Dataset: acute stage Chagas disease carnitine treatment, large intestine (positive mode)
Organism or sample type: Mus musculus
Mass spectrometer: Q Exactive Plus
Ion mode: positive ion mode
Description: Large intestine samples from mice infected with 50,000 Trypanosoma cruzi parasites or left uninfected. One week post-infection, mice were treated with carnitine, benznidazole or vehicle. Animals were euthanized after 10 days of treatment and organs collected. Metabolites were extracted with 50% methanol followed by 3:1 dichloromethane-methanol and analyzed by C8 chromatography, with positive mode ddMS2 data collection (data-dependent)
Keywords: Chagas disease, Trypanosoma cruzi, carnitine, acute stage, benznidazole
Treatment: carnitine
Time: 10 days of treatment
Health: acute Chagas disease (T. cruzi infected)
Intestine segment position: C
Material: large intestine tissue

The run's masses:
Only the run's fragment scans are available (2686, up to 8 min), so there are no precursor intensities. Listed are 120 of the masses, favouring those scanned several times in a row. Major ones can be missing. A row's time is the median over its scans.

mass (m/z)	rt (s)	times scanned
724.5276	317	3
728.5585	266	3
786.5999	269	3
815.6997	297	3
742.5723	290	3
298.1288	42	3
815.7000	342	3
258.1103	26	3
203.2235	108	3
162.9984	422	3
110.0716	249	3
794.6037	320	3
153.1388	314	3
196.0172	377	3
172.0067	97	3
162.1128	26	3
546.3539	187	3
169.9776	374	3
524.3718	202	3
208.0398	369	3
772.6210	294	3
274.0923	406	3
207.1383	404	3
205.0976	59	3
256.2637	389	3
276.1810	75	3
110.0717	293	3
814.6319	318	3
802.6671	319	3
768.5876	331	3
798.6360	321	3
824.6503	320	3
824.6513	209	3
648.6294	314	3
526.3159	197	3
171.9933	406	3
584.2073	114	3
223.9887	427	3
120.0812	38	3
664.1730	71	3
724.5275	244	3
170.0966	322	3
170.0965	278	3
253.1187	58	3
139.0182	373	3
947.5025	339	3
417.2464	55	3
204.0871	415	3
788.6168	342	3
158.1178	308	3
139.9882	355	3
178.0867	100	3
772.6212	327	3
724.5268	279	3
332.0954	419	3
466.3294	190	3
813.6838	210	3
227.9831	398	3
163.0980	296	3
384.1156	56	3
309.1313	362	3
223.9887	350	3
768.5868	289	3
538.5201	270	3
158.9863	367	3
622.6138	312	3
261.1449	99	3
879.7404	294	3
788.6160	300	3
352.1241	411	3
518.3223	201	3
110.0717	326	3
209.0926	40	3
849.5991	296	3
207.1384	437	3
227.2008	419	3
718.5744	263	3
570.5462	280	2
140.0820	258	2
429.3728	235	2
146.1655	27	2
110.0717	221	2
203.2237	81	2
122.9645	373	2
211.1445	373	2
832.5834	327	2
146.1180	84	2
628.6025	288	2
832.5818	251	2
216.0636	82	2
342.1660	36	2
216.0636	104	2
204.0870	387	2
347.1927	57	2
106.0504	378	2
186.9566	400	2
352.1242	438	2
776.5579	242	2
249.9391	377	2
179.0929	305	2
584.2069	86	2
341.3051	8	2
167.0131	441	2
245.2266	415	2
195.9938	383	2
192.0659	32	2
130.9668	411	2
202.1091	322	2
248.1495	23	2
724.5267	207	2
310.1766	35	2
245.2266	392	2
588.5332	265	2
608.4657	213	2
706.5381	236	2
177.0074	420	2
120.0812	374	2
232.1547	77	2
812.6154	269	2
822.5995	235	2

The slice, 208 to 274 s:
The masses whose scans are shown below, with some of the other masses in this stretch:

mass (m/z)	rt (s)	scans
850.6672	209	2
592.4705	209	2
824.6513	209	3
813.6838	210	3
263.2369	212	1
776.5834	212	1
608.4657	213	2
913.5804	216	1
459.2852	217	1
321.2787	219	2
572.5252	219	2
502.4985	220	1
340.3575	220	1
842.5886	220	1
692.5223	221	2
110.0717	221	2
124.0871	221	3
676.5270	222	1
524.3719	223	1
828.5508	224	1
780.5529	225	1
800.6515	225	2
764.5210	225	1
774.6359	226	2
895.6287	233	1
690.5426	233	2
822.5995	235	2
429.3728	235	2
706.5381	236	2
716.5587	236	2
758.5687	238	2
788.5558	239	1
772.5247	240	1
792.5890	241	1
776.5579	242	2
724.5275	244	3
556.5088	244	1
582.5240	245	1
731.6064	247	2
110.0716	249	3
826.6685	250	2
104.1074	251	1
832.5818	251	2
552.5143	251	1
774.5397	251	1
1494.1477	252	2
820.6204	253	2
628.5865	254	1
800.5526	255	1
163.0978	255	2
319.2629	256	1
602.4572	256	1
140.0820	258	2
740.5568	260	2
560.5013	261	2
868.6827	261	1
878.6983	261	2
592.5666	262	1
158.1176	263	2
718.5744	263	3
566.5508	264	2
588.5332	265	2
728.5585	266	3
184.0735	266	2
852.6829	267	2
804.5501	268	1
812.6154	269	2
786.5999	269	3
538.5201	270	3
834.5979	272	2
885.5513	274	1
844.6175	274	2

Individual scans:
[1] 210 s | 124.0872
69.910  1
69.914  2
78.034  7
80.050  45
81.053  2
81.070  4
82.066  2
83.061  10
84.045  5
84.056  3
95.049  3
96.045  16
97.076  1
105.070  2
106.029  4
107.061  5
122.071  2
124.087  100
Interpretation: C6H10N3+; most likely C6H9N3 as [M+H]+. No structure assigned. (p = 0.86).
Peaks: 78.034 C5H4N+ (loss of CH6N2); 80.050 C5H6N+ (loss of CH4N2); 83.061 C4H7N2+ (loss of C2H3N); 84.056 C3H6N3+ (loss of C3H4); 107.061 C6H7N2+ (loss of NH3); 124.087 precursor
Chance of each structure for C6H9N3 [M+H]+: 2-amino-4,6-dimethylpyrimidine, Cc1cc(C)nc(N)n1, p=0.19; 2,5-dimethylpyrimidin-4-amine, Cc1ncc(C)c(N)n1, p=0.06; benzene-1,3,5-triamine, Nc1cc(N)cc(N)c1, p=0.04; something else, p=0.71

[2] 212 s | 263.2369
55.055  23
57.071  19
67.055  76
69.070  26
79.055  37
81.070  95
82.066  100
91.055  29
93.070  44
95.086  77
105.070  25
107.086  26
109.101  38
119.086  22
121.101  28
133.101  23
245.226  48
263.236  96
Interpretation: Ion formula C18H31O+; adduct and structure open. (p = 1.00).
Peaks: 55.055 C4H7+; 57.071 C4H9+; 67.055 C5H7+ (loss of C13H24O); 69.070 C5H9+ (loss of C13H22O); 79.055 C6H7+ (loss of C12H24O); 81.070 C6H9+ (loss of C12H22O); 91.055 C7H7+ (loss of C11H24O); 93.070 C7H9+ (loss of C11H22O); 95.086 C7H11+ (loss of C11H20O); 105.070 C8H9+ (loss of C10H22O); 107.086 C8H11+ (loss of C10H20O); 109.101 C8H13+ (loss of C10H18O); 119.086 C9H11+ (loss of C9H20O); 121.101 C9H13+ (loss of C9H18O); 133.101 C10H13+ (loss of C8H18O); 245.226 C18H29+ (loss of H2O); 263.236 precursor

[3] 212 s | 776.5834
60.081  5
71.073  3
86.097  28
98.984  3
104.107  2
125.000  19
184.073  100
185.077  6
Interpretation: C42H83NO9P+; most likely C42H82NO9P as [M+H]+. No structure assigned. (p = 0.85). Likely class: Glycerophospholipids.
Peaks: 60.081 C3H10N+; 86.097 C5H12N+; 125.000 C2H6O4P+; 184.073 C5H15NO4P+

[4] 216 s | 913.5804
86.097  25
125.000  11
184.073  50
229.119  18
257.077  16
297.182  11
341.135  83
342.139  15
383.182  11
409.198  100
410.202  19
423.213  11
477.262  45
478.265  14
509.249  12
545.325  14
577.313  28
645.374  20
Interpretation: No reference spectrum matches. No confident formula. Fragments with one fitting formula: 86.097 C5H12N+.

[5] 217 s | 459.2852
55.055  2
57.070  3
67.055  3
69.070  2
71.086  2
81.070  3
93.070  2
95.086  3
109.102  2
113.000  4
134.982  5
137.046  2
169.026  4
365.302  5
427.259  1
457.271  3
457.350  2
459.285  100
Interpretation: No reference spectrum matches. Candidate ion formulas, none certain: C22H45NaO6P+ 0.10. Mass differences fit CH4O to 427.259. Fragments with one fitting formula: 109.102 C8H13+, 95.086 C7H11+, 93.070 C7H9+, 81.070 C6H9+, 71.086 C5H11+, 69.070 C5H9+, 67.055 C5H7+, 57.070 C4H9+, 55.055 C4H7+.

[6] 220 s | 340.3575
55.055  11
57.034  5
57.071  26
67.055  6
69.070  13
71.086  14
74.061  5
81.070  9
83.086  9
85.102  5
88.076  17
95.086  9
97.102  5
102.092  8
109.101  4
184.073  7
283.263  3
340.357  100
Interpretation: C22H46NO+; most likely C22H45NO as [M+H]+. No structure assigned. (p = 0.76).
Peaks: 55.055 C4H7+; 57.034 C3H5O+; 57.071 C4H9+; 67.055 C5H7+; 69.070 C5H9+; 71.086 C5H11+; 74.061 C3H8NO+; 81.070 C6H9+; 83.086 C6H11+; 85.102 C6H13+; 88.076 C4H10NO+; 95.086 C7H11+; 97.102 C7H13+; 102.092 C5H12NO+; 109.101 C8H13+; 340.357 precursor
Chance of each structure for C22H45NO [M+H]+: Docosanamide, CCCCCCCCCCCCCCCCCCCCCC(N)=O, p=0.23; something else, p=0.77

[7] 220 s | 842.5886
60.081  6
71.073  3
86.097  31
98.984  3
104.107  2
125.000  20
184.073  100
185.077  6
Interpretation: A weak lead: PC 38:4;O2, C46H84NO10P, [M+H]+. (p = 0.69).
Peaks: 60.081 C3H10N+; 86.097 C5H12N+; 125.000 C2H6O4P+; 184.073 C5H15NO4P+

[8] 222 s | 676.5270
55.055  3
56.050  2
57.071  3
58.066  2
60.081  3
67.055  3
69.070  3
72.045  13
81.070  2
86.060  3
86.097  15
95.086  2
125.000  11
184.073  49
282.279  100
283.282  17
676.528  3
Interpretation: Ion formula probably C37H75NO7P+. (p = 0.79). Likely class: Glycerophospholipids. A better scan would help confirm this.
Peaks: 72.045 C3H6NO+; 86.097 C5H12N+; 125.000 C2H6O4P+; 184.073 C5H15NO4P+; 282.279 C18H36NO+; 676.528 precursor

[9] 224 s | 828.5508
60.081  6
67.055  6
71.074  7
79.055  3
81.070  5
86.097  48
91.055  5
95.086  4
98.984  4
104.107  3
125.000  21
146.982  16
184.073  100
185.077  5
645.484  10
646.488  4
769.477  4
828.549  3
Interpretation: Ion formula probably C46H80NNaO8P+. (p = 0.85). Likely class: Glycerophospholipids.
Peaks: 60.081 C3H10N+; 67.055 C5H7+; 81.070 C6H9+; 86.097 C5H12N+; 91.055 C7H7+; 146.982 C2H5NaO4P+; 769.477 C43H71NaO8P+ (loss of C3H9N); 828.549 precursor

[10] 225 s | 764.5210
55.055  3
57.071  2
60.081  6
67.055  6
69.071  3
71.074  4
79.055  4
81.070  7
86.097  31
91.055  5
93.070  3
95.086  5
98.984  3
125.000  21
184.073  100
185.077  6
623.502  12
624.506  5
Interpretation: Ion formula probably C43H75NO8P+. (p = 0.76). Likely class: Glycerophospholipids.
Peaks: 60.081 C3H10N+; 67.055 C5H7+; 81.070 C6H9+; 86.097 C5H12N+; 91.055 C7H7+; 95.086 C7H11+; 125.000 C2H6O4P+; 184.073 C5H15NO4P+

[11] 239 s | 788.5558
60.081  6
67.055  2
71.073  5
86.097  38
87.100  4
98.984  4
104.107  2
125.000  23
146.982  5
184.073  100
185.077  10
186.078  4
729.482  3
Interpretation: Ion formula probably C44H80NNaO7P+. (p = 0.89). Likely class: Glycerophospholipids.
Peaks: 60.081 C3H10N+; 86.097 C5H12N+; 146.982 C2H5NaO4P+

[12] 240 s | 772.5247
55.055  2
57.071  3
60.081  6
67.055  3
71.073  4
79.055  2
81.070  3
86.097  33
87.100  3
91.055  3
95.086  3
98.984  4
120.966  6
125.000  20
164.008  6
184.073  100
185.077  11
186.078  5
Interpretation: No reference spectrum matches. No confident formula. Fragments with one fitting formula: 86.097 C5H12N+, 60.081 C3H10N+.

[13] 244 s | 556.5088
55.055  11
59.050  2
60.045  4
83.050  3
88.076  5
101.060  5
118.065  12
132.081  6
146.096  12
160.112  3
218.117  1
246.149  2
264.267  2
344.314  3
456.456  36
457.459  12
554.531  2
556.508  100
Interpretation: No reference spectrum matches. Candidate ion formulas, none certain: C37H66NO2+ 0.81. Assuming C37H66NO2+: assigned ions: 456.456 C32H58N+, 246.149 C15H20NO2+, 160.112 C11H14N+, 146.096 C10H12N+, 132.081 C9H10N+, 118.065 C8H8N+, 101.060 C5H9O2+, 88.076 C4H10NO+, 83.050 C5H7O+, 60.045 C2H6NO+, 59.050 C3H7O+, 55.055 C4H7+.

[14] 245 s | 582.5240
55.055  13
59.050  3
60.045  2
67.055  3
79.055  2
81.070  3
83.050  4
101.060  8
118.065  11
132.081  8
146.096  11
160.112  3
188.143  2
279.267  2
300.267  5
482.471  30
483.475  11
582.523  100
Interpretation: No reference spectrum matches. No confident formula. Fragments with one fitting formula: 160.112 C11H14N+, 146.096 C10H12N+, 132.081 C9H10N+, 118.065 C8H8N+, 101.060 C5H9O2+, 83.050 C5H7O+, 81.070 C6H9+, 79.055 C6H7+, 67.055 C5H7+, 60.045 C2H6NO+, 59.050 C3H7O+, 55.055 C4H7+.

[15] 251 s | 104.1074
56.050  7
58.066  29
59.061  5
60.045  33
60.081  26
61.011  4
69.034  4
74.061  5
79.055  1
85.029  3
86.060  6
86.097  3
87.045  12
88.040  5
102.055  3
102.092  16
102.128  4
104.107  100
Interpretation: Ion formula probably C5H14NO+. May be an in-source fragment. (p = 0.83).
Peaks: 56.050 C3H6N+; 58.066 C3H8N+ (loss of C2H6O); 60.045 C2H6NO+ (loss of C3H8); 60.081 C3H10N+ (loss of C2H4O); 74.061 C3H8NO+ (loss of C2H6); 86.097 C5H12N+ (loss of H2O); 104.107 precursor

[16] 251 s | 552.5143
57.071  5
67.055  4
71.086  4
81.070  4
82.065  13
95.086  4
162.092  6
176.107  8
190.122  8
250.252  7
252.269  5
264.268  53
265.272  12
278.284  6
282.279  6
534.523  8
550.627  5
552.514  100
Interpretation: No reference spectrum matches. Candidate ion formulas, none certain: C38H66NO+ 0.81. Top candidate: [M+H]+ of C38H65NO. Assuming C38H66NO+: peaks explained: 282.279 C18H36NO+, 278.284 C19H36N+, 264.268 C18H34N+, 252.269 C17H34N+, 250.252 C17H32N+, 190.122 C12H16NO+, 176.107 C11H14NO+, 162.092 C10H12NO+, 95.086 C7H11+, 82.065 C5H8N+, 81.070 C6H9+, 71.086 C5H11+, 67.055 C5H7+, 57.071 C4H9+.

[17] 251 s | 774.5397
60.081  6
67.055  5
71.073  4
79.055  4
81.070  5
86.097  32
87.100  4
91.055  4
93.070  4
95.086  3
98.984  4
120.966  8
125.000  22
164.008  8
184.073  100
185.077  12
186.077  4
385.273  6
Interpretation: Ion formula probably C45H77NO7P+. A better scan would help confirm this. (p = 0.78).
Peaks: 60.081 C3H10N+; 67.055 C5H7+; 79.055 C6H7+; 81.070 C6H9+; 86.097 C5H12N+; 91.055 C7H7+; 125.000 C2H6O4P+; 184.073 C5H15NO4P+

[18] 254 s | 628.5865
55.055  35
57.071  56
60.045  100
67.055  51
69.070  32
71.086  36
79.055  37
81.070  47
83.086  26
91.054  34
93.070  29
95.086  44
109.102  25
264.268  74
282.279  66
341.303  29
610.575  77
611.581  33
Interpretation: A weak lead: Cer 38:0;O4, C38H77NO5, [M+H]+. (p = 0.57).
Peaks: 55.055 C4H7+; 57.071 C4H9+; 60.045 C2H6NO+; 67.055 C5H7+; 69.070 C5H9+; 71.086 C5H11+; 79.055 C6H7+; 81.070 C6H9+; 83.086 C6H11+; 91.054 C7H7+; 93.070 C7H9+; 95.086 C7H11+; 109.102 C8H13+; 264.268 C18H34N+; 282.279 C18H36NO+

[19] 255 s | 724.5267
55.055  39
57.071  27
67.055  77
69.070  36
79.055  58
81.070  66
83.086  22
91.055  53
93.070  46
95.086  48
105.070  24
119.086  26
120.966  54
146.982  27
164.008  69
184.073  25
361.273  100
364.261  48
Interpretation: Ion formula C41H75NO7P+; adduct and structure open. A better scan would help confirm this. (p = 0.94).
Peaks: 55.055 C4H7+; 57.071 C4H9+; 67.055 C5H7+; 69.070 C5H9+; 79.055 C6H7+; 81.070 C6H9+; 83.086 C6H11+; 91.055 C7H7+; 93.070 C7H9+; 95.086 C7H11+; 105.070 C8H9+; 119.086 C9H11+; 184.073 C5H15NO4P+; 361.273 C23H37O3+; 364.261 C18H39NO4P+

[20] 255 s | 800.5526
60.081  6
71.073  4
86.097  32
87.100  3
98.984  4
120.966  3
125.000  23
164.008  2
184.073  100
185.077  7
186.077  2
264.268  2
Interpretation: Ion formula probably C45H80NNaO7P+. This ion alone may not settle the call. (p = 0.71).
Peaks: 60.081 C3H10N+; 86.097 C5H12N+

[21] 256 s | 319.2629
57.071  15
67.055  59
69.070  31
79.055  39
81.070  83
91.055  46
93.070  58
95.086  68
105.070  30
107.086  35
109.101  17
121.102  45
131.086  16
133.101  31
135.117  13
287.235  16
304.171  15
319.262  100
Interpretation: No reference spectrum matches. Candidate ion formulas, none certain: C21H35O2+ 0.84. Top candidate: [M+H]+ of C21H34O2. Assuming C21H35O2+: assigned product ions: 135.117 C10H15+, 133.101 C10H13+, 131.086 C10H11+, 121.102 C9H13+, 109.101 C8H13+, 107.086 C8H11+, 105.070 C8H9+, 95.086 C7H11+, 93.070 C7H9+, 91.055 C7H7+, 81.070 C6H9+, 79.055 C6H7+, 69.070 C5H9+, 67.055 C5H7+, 57.071 C4H9+.

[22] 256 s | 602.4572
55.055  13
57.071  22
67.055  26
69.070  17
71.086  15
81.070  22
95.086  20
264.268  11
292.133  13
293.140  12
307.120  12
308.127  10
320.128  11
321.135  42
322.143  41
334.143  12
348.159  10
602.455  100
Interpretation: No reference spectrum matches. No confident formula. Fragments with one fitting formula: 95.086 C7H11+, 81.070 C6H9+, 71.086 C5H11+, 69.070 C5H9+, 67.055 C5H7+, 57.071 C4H9+, 55.055 C4H7+.

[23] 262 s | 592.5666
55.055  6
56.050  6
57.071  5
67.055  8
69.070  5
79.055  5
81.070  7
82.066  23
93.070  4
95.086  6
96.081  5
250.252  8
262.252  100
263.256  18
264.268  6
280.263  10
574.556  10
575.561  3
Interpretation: A weak lead: Cer 38:2;O2, C38H73NO3, [M+H]+. (p = 0.61).
Peaks: 55.055 C4H7+; 56.050 C3H6N+; 57.071 C4H9+; 67.055 C5H7+; 69.070 C5H9+; 79.055 C6H7+; 81.070 C6H9+; 82.066 C5H8N+; 93.070 C7H9+; 95.086 C7H11+; 96.081 C6H10N+; 250.252 C17H32N+; 262.252 C18H32N+; 264.268 C18H34N+; 280.263 C18H34NO+; 574.556 C38H72NO2+ (loss of H2O)

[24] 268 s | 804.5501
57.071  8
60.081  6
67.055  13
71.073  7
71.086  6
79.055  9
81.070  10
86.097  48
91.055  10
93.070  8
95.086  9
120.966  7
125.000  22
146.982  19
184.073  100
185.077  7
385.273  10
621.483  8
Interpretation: Ion formula probably C44H80NNaO8P+. (p = 0.88). Likely class: Glycerophospholipids.
Peaks: 57.071 C4H9+; 60.081 C3H10N+; 67.055 C5H7+; 71.086 C5H11+; 79.055 C6H7+; 81.070 C6H9+; 86.097 C5H12N+; 91.055 C7H7+; 93.070 C7H9+; 95.086 C7H11+; 146.982 C2H5NaO4P+

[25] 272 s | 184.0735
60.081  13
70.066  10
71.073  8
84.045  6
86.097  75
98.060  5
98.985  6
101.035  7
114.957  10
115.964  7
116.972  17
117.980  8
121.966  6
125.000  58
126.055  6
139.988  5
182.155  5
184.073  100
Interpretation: Ion formula C5H15NO4P+; adduct and structure open. May be an in-source fragment. (p = 1.00).
Peaks: 60.081 C3H10N+ (loss of C2H5O4P); 70.066 C4H8N+; 84.045 C4H6NO+; 86.097 C5H12N+ (loss of H3PO4); 98.060 C5H8NO+; 98.985 H4O4P+ (loss of C5H11N); 125.000 C2H6O4P+ (loss of C3H9N); 184.073 precursor

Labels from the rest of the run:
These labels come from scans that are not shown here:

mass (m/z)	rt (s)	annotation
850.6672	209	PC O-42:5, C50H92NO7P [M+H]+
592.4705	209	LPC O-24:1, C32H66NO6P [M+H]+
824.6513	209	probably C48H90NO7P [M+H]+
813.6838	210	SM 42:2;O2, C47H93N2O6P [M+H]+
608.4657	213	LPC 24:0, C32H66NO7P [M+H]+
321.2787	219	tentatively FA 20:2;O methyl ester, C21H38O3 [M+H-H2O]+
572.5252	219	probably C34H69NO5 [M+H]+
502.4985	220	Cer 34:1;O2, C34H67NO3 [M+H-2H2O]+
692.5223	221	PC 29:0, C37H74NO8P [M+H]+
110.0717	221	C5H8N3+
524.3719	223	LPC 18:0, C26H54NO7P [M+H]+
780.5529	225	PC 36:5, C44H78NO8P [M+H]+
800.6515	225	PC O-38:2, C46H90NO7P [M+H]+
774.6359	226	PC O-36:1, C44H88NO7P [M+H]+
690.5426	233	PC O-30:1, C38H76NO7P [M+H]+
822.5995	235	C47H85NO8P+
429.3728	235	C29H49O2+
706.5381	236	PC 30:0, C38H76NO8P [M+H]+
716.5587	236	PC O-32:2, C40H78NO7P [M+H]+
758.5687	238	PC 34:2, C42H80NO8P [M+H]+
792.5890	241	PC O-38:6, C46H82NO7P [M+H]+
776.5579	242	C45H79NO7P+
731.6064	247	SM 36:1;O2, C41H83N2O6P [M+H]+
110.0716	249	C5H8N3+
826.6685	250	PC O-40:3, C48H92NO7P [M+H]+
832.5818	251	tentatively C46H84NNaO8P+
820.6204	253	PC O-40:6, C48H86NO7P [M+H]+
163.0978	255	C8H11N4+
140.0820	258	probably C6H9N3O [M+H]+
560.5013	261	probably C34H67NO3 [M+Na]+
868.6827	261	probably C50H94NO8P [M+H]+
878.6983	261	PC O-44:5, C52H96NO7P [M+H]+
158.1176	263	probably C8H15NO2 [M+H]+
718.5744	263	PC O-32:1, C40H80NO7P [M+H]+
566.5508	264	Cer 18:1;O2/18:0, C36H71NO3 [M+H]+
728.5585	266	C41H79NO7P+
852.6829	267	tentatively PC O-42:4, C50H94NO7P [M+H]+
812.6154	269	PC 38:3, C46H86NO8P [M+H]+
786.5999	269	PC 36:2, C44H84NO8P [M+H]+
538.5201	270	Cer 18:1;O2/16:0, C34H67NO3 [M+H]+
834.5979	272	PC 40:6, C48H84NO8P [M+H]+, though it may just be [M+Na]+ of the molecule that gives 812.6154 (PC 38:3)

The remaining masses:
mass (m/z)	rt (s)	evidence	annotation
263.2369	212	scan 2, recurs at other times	C18H31O+ (perhaps background, or a peak's tail)
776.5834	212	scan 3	probably C42H82NO9P [M+H]+
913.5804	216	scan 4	no label
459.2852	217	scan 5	no label
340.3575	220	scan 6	probably C22H45NO [M+H]+
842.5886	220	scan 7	tentatively PC 38:4;O2, C46H84NO10P [M+H]+
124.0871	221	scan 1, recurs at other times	probably C6H9N3 [M+H]+ (perhaps background, or a peak's tail)
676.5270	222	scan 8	tentatively C37H75NO7P+
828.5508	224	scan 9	tentatively C46H80NNaO8P+
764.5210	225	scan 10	tentatively C43H75NO8P+
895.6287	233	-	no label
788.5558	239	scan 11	tentatively C44H80NNaO7P+
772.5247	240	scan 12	no label
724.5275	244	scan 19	probably C41H75NO7P+
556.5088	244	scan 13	no label
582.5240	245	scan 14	no label
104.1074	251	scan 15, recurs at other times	tentatively C5H14NO+ (perhaps background, or a peak's tail)
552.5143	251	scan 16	no label
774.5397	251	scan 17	tentatively C45H77NO7P+
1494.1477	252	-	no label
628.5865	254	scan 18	tentatively Cer 38:0;O4, C38H77NO5 [M+H]+
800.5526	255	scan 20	tentatively C45H80NNaO7P+
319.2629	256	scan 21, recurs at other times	no label (perhaps background, or a peak's tail)
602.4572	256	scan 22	no label
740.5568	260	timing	probably [M+Na]+ of the molecule that gives 718.5744 (PC O-32:1)
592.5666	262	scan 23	tentatively Cer 38:2;O2, C38H73NO3 [M+H]+
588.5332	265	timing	probably [M+Na]+ of the molecule that gives 566.5508 (Cer 18:1;O2/18:0)
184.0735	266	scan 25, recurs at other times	C5H15NO4P+ (perhaps background, or a peak's tail)
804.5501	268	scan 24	tentatively C44H80NNaO8P+
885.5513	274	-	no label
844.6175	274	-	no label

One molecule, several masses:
- At 263 s, 2 masses probably come from one molecule, PC O-32:1 (C40H80NO7P): 718.5744 [M+H]+ and 740.5568 [M+Na]+.
- At 264 s, 2 masses probably come from one molecule, Cer 18:1;O2/18:0 (C36H71NO3): 566.5508 [M+H]+ and 588.5332 [M+Na]+.